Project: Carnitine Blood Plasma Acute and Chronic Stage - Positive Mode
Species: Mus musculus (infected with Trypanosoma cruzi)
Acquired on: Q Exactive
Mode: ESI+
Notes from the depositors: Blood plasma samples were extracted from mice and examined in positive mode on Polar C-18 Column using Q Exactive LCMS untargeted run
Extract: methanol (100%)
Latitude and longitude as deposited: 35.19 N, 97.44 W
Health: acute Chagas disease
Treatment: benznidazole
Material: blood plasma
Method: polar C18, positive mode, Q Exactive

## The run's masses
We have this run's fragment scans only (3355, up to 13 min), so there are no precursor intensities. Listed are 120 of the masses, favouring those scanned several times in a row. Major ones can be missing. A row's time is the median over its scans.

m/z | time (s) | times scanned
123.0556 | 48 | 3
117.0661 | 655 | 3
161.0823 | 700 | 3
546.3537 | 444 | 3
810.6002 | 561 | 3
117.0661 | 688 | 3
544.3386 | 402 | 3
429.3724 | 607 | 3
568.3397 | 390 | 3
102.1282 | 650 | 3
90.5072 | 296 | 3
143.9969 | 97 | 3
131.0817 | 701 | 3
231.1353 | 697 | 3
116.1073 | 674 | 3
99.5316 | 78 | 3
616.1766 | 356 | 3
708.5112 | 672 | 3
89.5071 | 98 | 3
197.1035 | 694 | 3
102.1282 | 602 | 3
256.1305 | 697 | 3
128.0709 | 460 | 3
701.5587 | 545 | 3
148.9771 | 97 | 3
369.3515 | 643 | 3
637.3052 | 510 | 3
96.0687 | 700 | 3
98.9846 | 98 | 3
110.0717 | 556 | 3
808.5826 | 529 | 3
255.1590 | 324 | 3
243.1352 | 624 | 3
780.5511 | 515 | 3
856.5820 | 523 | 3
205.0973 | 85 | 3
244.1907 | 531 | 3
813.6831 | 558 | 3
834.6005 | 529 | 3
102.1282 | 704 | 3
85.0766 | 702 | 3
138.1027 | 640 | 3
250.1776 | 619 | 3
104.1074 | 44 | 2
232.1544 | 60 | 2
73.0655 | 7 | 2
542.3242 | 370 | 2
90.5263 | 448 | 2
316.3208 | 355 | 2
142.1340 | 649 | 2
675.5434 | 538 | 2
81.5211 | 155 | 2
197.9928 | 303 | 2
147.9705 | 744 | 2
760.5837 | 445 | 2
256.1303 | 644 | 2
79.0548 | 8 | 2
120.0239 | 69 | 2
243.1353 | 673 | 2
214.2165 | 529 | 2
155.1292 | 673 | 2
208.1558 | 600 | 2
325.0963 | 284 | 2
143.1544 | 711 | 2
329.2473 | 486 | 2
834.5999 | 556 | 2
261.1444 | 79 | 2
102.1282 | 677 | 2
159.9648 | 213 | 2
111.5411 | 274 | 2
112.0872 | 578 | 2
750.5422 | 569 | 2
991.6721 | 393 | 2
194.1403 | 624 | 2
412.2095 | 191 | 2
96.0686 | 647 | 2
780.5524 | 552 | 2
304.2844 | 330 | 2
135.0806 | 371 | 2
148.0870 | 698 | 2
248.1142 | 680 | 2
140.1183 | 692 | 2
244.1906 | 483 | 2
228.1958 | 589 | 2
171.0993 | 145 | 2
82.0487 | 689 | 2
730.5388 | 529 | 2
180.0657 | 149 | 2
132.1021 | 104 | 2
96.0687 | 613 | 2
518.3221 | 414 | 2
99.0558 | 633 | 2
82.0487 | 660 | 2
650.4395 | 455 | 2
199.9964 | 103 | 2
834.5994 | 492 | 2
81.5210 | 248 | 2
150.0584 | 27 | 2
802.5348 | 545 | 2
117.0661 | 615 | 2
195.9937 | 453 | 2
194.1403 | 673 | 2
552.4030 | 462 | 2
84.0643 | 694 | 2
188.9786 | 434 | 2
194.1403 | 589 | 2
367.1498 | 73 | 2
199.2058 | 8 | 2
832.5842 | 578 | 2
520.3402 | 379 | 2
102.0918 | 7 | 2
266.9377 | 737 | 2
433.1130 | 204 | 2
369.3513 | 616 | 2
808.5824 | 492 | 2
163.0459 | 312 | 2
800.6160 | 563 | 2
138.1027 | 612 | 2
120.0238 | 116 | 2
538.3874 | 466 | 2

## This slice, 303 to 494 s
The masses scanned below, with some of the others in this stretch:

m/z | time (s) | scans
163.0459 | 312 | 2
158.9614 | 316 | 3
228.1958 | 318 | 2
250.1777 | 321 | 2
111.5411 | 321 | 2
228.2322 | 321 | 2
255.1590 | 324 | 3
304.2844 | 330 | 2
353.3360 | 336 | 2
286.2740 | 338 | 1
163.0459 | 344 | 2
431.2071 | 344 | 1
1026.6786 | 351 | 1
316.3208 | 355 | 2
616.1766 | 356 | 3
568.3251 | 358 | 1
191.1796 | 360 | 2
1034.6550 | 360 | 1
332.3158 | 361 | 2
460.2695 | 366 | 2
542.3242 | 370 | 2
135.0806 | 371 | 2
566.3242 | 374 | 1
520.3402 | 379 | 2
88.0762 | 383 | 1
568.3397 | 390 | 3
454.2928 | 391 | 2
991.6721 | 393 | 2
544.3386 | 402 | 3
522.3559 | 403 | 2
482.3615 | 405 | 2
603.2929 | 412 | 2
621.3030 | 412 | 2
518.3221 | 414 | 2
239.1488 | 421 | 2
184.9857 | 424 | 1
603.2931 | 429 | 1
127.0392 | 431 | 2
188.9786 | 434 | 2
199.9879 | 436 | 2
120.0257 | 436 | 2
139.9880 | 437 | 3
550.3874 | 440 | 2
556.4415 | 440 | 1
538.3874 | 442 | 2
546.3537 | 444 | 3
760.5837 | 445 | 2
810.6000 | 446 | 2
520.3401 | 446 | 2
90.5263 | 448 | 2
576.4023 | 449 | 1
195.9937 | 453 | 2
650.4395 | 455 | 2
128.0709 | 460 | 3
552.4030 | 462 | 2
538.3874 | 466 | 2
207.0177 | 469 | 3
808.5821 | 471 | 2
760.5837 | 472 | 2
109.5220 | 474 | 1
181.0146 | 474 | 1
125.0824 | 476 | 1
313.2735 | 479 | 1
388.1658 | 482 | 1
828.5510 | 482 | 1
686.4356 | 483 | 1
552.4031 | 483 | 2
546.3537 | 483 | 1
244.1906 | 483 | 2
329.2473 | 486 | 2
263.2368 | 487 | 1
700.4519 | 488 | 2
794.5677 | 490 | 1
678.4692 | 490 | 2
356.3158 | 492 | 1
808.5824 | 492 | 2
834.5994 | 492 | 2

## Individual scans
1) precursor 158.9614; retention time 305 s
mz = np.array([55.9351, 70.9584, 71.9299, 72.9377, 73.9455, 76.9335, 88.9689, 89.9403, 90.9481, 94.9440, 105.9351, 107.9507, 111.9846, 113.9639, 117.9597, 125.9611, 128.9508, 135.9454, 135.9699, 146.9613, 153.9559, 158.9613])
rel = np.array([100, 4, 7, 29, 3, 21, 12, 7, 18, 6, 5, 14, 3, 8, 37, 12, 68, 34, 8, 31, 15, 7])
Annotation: Reads as salt cluster ion. (p = 0.80)

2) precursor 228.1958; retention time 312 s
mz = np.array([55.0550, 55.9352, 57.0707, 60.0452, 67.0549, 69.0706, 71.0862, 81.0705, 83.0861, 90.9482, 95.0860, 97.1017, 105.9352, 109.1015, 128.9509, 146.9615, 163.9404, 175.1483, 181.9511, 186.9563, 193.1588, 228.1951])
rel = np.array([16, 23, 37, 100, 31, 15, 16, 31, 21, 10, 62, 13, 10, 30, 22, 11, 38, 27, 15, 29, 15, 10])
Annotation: Composition C13H26NO2+; not identified further. (p = 0.96).
Assigned peaks:
  55.0550 = C4H7+
  57.0707 = C4H9+
  60.0452 = C2H6NO+
  67.0549 = C5H7+
  69.0706 = C5H9+
  71.0862 = C5H11+
  81.0705 = C6H9+
  83.0861 = C6H11+
  95.0860 = C7H11+
  97.1017 = C7H13+
  109.1015 = C8H13+
  175.1483 = C13H19+
  193.1588 = C13H21O+
  228.1951 = C13H26NO2+ precursor

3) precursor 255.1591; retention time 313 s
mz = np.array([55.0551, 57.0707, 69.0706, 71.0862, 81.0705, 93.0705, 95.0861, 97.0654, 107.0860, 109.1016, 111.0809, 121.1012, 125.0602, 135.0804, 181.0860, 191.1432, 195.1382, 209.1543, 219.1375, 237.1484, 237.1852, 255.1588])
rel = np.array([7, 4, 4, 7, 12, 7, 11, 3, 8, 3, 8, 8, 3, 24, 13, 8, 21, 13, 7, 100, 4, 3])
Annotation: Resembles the [M+H-H2O]+ spectrum of 2-(7-hydroxy-6-methyloctyl)-2H-furan-5-one (CC(O)C(C)CCCCCC1C=CC(=O)O1, m/z 209.1536); the precursor differs by +CH2O2. That gives C14H23O4+. Treat the relationship as a lead only.
Assigned peaks:
  55.0551 = C4H7+
  57.0707 = C4H9+
  69.0706 = C5H9+
  71.0862 = C5H11+
  81.0705 = C6H9+
  93.0705 = C7H9+
  95.0861 = C7H11+
  97.0654 = C6H9O+
  107.0860 = C8H11+
  109.1016 = C8H13+
  111.0809 = C7H11O+
  121.1012 = C9H13+
  125.0602 = C7H9O2+
  135.0804 = C9H11O+
  181.0860 = C10H13O3+
  191.1432 = C13H19O+
  195.1382 = C12H19O2+
  209.1543 = C13H21O2+
  219.1375 = C14H19O2+
  237.1484 = C14H21O3+
  255.1588 = C14H23O4+ precursor

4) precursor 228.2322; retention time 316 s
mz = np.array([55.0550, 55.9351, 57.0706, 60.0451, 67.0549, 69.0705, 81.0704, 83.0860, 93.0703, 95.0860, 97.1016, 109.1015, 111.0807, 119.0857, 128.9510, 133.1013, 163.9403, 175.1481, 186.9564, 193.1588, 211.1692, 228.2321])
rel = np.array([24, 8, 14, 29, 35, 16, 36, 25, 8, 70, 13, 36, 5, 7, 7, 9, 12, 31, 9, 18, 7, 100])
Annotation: C14H30NO+; most likely C14H29NO as [M+H]+. No structure assigned. (p = 0.96).
Assigned peaks:
  55.0550 = C4H7+
  57.0706 = C4H9+
  60.0451 = C2H6NO+
  67.0549 = C5H7+
  69.0705 = C5H9+
  81.0704 = C6H9+
  83.0860 = C6H11+
  93.0703 = C7H9+
  95.0860 = C7H11+
  97.1016 = C7H13+
  109.1015 = C8H13+
  111.0807 = C7H11O+
  228.2321 = C14H30NO+ precursor
Possible structures for C14H29NO [M+H]+ (probability):
  2-aminotetradec-3-en-1-ol, CCCCCCCCCCC=CC(N)CO: 27%
  other: 73%

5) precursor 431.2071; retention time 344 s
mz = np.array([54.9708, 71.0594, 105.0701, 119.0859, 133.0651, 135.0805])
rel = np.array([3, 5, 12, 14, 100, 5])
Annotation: C24H31O7+; most likely C24H30O7 as [M+H]+. No structure assigned. (p = 0.88).
Assigned peaks:
  105.0701 = C8H9+
  119.0859 = C9H11+
  133.0651 = C9H9O+
  135.0805 = C9H11O+

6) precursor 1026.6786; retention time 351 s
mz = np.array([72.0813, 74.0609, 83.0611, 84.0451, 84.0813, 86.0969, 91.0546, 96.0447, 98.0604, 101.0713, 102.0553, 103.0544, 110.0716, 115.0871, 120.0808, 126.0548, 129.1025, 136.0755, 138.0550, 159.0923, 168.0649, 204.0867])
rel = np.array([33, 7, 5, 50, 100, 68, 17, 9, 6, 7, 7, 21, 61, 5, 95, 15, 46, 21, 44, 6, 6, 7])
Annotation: By mass alone: 159.0923 C10H11N2+, 120.0808 C8H10N+, 115.0871 C5H11N2O+, 110.0716 C5H8N3+, 103.0544 C8H7+, 102.0553 C4H8NO2+, 101.0713 C4H9N2O+, 98.0604 C5H8NO+, 96.0447 C5H6NO+, 91.0546 C7H7+, 86.0969 C5H12N+, 84.0813 C5H10N+, 84.0451 C4H6NO+, 83.0611 C4H7N2+, 74.0609 C3H8NO+, 72.0813 C4H10N+. Possible markers: 120.0808 (phenylalanine immonium), 110.0716 (histidine immonium), 91.0546 (benzyl or tropylium).

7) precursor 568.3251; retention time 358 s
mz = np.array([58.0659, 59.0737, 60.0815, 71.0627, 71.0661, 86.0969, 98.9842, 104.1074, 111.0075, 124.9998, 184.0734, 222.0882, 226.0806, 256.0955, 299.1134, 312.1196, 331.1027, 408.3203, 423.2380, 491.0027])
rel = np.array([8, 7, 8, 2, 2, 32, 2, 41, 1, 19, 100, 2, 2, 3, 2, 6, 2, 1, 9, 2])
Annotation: Tentatively the lipid PC 18:1;O2 (C26H50NO10P, [M+H]+). (p = 0.67).
Assigned peaks:
  58.0659 = C3H8N+
  60.0815 = C3H10N+
  86.0969 = C5H12N+
  104.1074 = C5H14NO+
  124.9998 = C2H6O4P+
  184.0734 = C5H15NO4P+
  423.2380 = C23H35O7+

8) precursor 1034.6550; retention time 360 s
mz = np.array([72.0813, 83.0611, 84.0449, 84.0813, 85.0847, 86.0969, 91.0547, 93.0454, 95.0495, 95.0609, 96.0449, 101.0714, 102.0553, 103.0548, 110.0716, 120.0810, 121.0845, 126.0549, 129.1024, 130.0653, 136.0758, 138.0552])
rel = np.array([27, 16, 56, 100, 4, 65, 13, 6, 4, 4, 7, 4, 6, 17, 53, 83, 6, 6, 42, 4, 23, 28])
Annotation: By mass alone: 120.0810 C8H10N+, 110.0716 C5H8N3+, 103.0548 C8H7+, 102.0553 C4H8NO2+, 96.0449 C5H6NO+, 93.0454 C5H5N2+, 91.0547 C7H7+, 86.0969 C5H12N+, 84.0813 C5H10N+, 84.0449 C4H6NO+, 83.0611 C4H7N2+, 72.0813 C4H10N+. Possible markers: 120.0810 (phenylalanine immonium), 110.0716 (histidine immonium), 86.0969 (leucine or isoleucine immonium).

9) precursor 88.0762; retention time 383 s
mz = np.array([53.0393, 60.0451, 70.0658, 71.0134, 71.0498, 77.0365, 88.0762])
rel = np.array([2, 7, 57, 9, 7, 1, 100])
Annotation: C4H10NO+; most likely C4H9NO as [M+H]+. No structure assigned. (p = 0.89).
Assigned peaks:
  60.0451 = C2H6NO+
  70.0658 = C4H8N+
  71.0498 = C4H7O+
  88.0762 = C4H10NO+ precursor
Possible structures for C4H9NO [M+H]+ (probability):
  N-ethylacetamide, CCNC(C)=O: 43%
  3-methylazetidin-2-ol, CC1CNC1O: 6%
  1-methylazetidin-2-ol, CN1CCC1O: 6%
  2-methylazetidin-2-ol, CC1(O)CCN1: 4%
  other: 41%

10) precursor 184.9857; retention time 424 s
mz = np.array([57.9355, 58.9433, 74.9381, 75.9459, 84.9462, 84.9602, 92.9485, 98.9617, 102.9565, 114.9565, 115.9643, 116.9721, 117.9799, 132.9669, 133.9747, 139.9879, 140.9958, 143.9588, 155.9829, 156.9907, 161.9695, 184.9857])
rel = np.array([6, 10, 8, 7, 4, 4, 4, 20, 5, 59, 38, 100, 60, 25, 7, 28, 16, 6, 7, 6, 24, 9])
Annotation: Reads as inorganic or metal-containing ion. (p = 0.80)

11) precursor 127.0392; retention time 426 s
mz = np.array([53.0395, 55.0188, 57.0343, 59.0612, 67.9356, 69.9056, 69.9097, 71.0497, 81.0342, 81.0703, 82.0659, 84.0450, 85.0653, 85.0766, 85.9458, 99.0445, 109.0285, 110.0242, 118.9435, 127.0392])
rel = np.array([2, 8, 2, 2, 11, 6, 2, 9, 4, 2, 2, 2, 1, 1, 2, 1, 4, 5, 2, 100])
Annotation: Composition C6H7O3+; not identified further.

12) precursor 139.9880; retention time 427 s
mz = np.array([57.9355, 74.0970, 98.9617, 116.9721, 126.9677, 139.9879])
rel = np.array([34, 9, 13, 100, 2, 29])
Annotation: Reads as inorganic or metal-containing ion. (p = 0.80)

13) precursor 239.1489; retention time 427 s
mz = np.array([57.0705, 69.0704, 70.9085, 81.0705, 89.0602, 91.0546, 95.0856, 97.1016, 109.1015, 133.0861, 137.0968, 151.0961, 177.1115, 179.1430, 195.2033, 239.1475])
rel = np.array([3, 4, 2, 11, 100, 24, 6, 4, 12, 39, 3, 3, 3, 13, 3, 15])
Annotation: Likely pentaethylene glycol, OCCOCCOCCOCCOCCO (C10H22O6, [M+H]+). (p = 0.86).
Assigned peaks:
  69.0704 = C5H9+
  81.0705 = C6H9+
  89.0602 = C4H9O2+ (*CCOCCO)
  91.0546 = C7H7+
  95.0856 = C7H11+
  109.1015 = C8H13+
  133.0861 = C6H13O3+ (*CCOCCOCCO)
  239.1475 = C10H23O6+ precursor
Possible structures for C10H22O6 [M+H]+ (probability):
  pentaethylene glycol, OCCOCCOCCOCCOCCO: 86%
  other: 14%

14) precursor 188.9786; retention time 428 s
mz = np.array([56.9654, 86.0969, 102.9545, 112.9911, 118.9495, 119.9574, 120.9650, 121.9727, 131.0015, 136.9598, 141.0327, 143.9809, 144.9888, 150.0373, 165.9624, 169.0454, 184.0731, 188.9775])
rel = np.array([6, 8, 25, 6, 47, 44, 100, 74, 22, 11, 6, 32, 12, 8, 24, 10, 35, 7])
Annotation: Reads as inorganic or metal-containing ion. (p = 0.80)

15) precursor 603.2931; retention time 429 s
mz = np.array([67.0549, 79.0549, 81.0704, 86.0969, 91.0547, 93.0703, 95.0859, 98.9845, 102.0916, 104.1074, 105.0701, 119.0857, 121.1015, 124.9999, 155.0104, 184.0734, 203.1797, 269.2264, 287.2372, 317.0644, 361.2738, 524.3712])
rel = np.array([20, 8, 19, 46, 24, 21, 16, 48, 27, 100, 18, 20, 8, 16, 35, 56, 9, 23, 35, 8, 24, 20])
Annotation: By mass alone: 121.1015 C9H13+, 119.0857 C9H11+, 105.0701 C8H9+, 104.1074 C5H14NO+, 102.0916 C5H12NO+, 95.0859 C7H11+, 93.0703 C7H9+, 91.0547 C7H7+, 86.0969 C5H12N+, 81.0704 C6H9+, 79.0549 C6H7+, 67.0549 C5H7+. Possible markers: 104.1074 (choline), 91.0547 (benzyl or tropylium).

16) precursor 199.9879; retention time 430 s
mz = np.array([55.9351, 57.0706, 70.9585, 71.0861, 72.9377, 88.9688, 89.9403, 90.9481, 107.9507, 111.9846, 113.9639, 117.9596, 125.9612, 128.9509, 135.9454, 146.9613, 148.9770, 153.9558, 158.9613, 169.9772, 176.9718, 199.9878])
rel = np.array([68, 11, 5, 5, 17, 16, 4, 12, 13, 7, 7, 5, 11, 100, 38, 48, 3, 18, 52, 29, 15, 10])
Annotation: Reads as inorganic or metal-containing ion. (p = 0.80)

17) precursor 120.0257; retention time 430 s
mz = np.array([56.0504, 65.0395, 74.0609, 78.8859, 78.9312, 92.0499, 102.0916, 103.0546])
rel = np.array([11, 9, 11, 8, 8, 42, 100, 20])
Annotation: No annotation.

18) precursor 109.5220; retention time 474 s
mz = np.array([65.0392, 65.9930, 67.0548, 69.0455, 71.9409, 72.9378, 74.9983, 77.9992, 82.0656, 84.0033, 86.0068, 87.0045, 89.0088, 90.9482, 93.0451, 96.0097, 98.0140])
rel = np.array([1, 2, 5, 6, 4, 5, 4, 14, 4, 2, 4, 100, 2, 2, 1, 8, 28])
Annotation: Unassigned.

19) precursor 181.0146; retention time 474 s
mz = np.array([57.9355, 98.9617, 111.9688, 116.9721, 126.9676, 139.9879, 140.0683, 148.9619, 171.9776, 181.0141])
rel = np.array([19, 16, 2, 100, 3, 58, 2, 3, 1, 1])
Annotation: Reads as inorganic or metal-containing ion. (p = 0.80)

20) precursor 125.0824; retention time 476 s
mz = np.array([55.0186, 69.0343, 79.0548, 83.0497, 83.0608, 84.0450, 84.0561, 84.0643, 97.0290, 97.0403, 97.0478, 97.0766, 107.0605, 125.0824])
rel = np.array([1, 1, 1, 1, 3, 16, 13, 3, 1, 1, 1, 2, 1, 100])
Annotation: By mass alone: 97.0766 C5H9N2+, 84.0450 C4H6NO+, 83.0608 C4H7N2+, 83.0497 C5H7O+, 69.0343 C4H5O+. Possible markers: 84.0450 (glutamate or glutamine fragment).

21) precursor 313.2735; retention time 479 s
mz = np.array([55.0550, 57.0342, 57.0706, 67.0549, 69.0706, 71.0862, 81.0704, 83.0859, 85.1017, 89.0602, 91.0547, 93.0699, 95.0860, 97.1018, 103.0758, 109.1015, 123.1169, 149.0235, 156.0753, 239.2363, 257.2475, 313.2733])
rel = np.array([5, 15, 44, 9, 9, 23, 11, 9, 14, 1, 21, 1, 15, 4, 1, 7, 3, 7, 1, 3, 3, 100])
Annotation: Likely the lipid MG 16:0 (C19H38O4, [M+H-H2O]+). (p = 0.83).
Assigned peaks:
  55.0550 = C4H7+
  57.0342 = C3H5O+
  57.0706 = C4H9+
  67.0549 = C5H7+
  69.0706 = C5H9+
  71.0862 = C5H11+
  81.0704 = C6H9+
  83.0859 = C6H11+
  85.1017 = C6H13+
  91.0547 = C7H7+
  95.0860 = C7H11+
  97.1018 = C7H13+
  109.1015 = C8H13+
  123.1169 = C9H15+
  257.2475 = C16H33O2+
  313.2733 = C19H37O3+ precursor

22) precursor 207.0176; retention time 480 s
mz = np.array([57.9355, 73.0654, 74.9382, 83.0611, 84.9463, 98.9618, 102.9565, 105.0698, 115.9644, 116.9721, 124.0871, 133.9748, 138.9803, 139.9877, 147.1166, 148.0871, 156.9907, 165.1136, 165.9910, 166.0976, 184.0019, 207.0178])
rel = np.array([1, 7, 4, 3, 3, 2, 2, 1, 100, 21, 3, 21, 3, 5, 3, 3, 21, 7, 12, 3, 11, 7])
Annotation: Reads as inorganic or metal-containing ion. (p = 0.80)

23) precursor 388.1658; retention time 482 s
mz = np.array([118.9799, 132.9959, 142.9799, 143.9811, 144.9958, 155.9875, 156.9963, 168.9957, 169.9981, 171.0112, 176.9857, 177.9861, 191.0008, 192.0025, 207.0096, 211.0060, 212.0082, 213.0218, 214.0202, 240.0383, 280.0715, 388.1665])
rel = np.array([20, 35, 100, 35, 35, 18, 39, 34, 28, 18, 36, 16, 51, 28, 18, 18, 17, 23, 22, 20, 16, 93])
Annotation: Probably not a sample metabolite as such: calcium adduct ion, CaC17H29N2O4Na+. (p = 0.63)

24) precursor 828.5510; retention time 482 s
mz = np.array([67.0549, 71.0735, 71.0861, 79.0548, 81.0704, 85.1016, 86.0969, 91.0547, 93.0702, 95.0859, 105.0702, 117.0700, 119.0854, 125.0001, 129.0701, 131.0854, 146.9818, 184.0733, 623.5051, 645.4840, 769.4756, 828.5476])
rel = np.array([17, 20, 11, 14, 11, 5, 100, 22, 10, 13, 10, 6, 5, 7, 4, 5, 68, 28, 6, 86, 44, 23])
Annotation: C46H80NNaO8P+; most likely C46H80NO8P as [M+Na]+. No structure assigned. (p = 0.84).
Assigned peaks:
  67.0549 = C5H7+
  71.0861 = C5H11+
  79.0548 = C6H7+
  81.0704 = C6H9+
  85.1016 = C6H13+
  86.0969 = C5H12N+
  91.0547 = C7H7+
  93.0702 = C7H9+
  95.0859 = C7H11+
  105.0702 = C8H9+
  117.0700 = C9H9+
  119.0854 = C9H11+
  131.0854 = C10H11+
  146.9818 = C2H5NaO4P+
  828.5476 = C46H80NNaO8P+ precursor

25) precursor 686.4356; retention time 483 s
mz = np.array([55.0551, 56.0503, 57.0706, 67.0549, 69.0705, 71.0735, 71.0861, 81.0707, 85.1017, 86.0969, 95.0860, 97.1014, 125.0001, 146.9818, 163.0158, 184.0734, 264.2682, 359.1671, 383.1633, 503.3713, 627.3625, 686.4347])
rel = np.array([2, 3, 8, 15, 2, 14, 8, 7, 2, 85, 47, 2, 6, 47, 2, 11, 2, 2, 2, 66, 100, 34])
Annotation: Likely the lipid PC 26:1;O (C34H66NO9P, [M+Na]+). (p = 0.83).
Assigned peaks:
  57.0706 = C4H9+
  67.0549 = C5H7+
  71.0861 = C5H11+
  81.0707 = C6H9+
  86.0969 = C5H12N+
  95.0860 = C7H11+
  146.9818 = C2H5NaO4P+
  503.3713 = C29H52NaO5+
  627.3625 = C31H57NaO9P+
  686.4347 = C34H66NNaO9P+ precursor

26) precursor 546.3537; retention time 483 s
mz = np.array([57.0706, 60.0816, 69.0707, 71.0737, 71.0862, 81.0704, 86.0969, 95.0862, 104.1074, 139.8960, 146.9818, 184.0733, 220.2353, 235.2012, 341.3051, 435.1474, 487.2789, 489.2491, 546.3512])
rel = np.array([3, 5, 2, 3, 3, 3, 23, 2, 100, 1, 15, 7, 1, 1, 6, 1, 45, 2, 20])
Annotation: C26H54NNaO7P+; most likely C26H54NO7P as [M+Na]+. No structure assigned. (p = 0.98).
Assigned peaks:
  60.0816 = C3H10N+
  86.0969 = C5H12N+
  104.1074 = C5H14NO+
  146.9818 = C2H5NaO4P+
  341.3051 = C21H41O3+
  487.2789 = C23H45NaO7P+
  546.3512 = C26H54NNaO7P+ precursor

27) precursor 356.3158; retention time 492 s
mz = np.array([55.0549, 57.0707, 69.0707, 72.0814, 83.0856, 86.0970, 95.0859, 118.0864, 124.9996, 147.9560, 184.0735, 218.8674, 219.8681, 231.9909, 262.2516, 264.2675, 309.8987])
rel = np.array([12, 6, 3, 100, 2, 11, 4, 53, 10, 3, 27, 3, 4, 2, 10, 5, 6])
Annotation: C21H42NO3+; most likely C21H41NO3 as [M+H]+. No structure assigned. (p = 0.95). Likely class: Carboxylic acids and derivatives.
Assigned peaks:
  55.0549 = C4H7+
  57.0707 = C4H9+
  72.0814 = C4H10N+
  86.0970 = C5H12N+
  95.0859 = C7H11+
  118.0864 = C5H12NO2+

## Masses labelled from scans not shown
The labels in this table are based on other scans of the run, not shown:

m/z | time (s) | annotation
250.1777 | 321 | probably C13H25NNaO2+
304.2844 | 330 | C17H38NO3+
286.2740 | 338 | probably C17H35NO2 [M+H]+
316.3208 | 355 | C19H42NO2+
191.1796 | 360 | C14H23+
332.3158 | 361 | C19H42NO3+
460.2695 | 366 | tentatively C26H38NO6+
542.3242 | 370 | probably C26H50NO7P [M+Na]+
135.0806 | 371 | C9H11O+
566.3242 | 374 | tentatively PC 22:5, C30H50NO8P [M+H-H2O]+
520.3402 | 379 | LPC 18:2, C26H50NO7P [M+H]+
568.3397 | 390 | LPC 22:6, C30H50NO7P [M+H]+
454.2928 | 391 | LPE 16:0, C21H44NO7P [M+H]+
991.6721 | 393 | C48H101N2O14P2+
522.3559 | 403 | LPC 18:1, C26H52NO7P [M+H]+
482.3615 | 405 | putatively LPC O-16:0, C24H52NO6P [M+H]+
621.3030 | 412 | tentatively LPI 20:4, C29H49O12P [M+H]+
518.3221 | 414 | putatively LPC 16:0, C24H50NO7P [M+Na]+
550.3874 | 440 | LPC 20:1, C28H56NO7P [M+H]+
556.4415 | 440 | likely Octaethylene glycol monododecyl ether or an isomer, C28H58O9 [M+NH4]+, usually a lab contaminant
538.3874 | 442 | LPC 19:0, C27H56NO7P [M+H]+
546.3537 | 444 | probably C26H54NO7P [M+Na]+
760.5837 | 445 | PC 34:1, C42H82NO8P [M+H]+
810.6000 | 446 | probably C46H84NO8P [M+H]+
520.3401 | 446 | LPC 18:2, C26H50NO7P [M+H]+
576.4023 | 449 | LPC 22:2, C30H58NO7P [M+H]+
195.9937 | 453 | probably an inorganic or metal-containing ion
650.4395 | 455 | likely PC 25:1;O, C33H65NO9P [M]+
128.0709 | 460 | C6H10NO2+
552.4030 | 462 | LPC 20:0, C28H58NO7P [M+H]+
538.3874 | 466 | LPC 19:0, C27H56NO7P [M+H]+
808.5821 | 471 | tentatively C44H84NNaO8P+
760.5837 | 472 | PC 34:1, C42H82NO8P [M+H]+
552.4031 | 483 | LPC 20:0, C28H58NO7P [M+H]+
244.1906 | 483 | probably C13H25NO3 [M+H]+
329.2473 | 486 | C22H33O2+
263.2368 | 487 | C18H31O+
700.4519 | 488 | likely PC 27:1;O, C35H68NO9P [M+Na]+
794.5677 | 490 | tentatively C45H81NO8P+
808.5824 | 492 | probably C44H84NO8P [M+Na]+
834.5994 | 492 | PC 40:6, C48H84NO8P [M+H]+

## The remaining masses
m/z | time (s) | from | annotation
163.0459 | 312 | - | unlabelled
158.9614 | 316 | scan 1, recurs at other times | probably a salt cluster ion (perhaps background, or a peak's tail)
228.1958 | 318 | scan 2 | C13H26NO2+
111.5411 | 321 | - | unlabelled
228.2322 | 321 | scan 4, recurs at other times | probably C14H29NO [M+H]+ (perhaps background, or a peak's tail)
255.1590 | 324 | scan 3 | C14H23O4+
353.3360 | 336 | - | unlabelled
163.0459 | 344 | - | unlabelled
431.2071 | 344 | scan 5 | probably C24H30O7 [M+H]+
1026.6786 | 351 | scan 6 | unlabelled
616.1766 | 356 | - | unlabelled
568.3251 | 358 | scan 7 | tentatively PC 18:1;O2, C26H50NO10P [M+H]+
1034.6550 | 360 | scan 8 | unlabelled
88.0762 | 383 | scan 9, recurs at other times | probably C4H9NO [M+H]+ (perhaps background, or a peak's tail)
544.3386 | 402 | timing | probably [M+Na]+ of the molecule that gives 522.3559 (LPC 18:1)
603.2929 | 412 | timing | probably [M+H-H2O]+ of the molecule that gives 621.3030 (tentatively LPI 20:4)
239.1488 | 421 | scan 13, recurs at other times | likely pentaethylene glycol, C10H22O6 [M+H]+, usually a lab contaminant (perhaps background, or a peak's tail)
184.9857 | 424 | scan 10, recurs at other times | probably an inorganic or metal-containing ion (perhaps background, or a peak's tail)
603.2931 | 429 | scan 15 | unlabelled
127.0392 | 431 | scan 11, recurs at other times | probably C6H7O3+ (perhaps background, or a peak's tail)
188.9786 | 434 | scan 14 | probably an inorganic or metal-containing ion
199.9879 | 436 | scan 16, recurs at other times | probably an inorganic or metal-containing ion (perhaps background, or a peak's tail)
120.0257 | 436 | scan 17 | unlabelled
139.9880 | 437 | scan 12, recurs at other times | probably an inorganic or metal-containing ion (perhaps background, or a peak's tail)
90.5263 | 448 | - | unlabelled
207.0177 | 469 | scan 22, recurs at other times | probably an inorganic or metal-containing ion (perhaps background, or a peak's tail)
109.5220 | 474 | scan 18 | unlabelled
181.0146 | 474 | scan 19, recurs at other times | probably an inorganic or metal-containing ion (perhaps background, or a peak's tail)
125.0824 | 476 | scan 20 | unlabelled
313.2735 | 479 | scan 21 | likely MG 16:0, C19H38O4 [M+H-H2O]+
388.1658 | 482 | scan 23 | probably a calcium adduct ion
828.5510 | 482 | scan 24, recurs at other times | probably C46H80NO8P [M+Na]+ (perhaps background, or a peak's tail)
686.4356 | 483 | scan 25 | likely PC 26:1;O, C34H66NO9P [M+Na]+
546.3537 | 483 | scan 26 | probably C26H54NO7P [M+Na]+
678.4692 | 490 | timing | probably [M+H]+ of the molecule that gives 700.4519 (likely PC 27:1;O)
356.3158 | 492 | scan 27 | probably C21H41NO3 [M+H]+

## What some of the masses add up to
- At 403 s, 2 masses probably come from one molecule, LPC 18:1 (C26H52NO7P): 522.3559 [M+H]+ and 544.3386 [M+Na]+.
- At 412 s, 2 masses probably come from one molecule, tentatively LPI 20:4 (C29H49O12P): 621.3030 [M+H]+ and 603.2929 [M+H-H2O]+.
- At 488 s, 2 masses probably come from one molecule, likely PC 27:1;O (C35H68NO9P): 700.4519 [M+Na]+ and 678.4692 [M+H]+.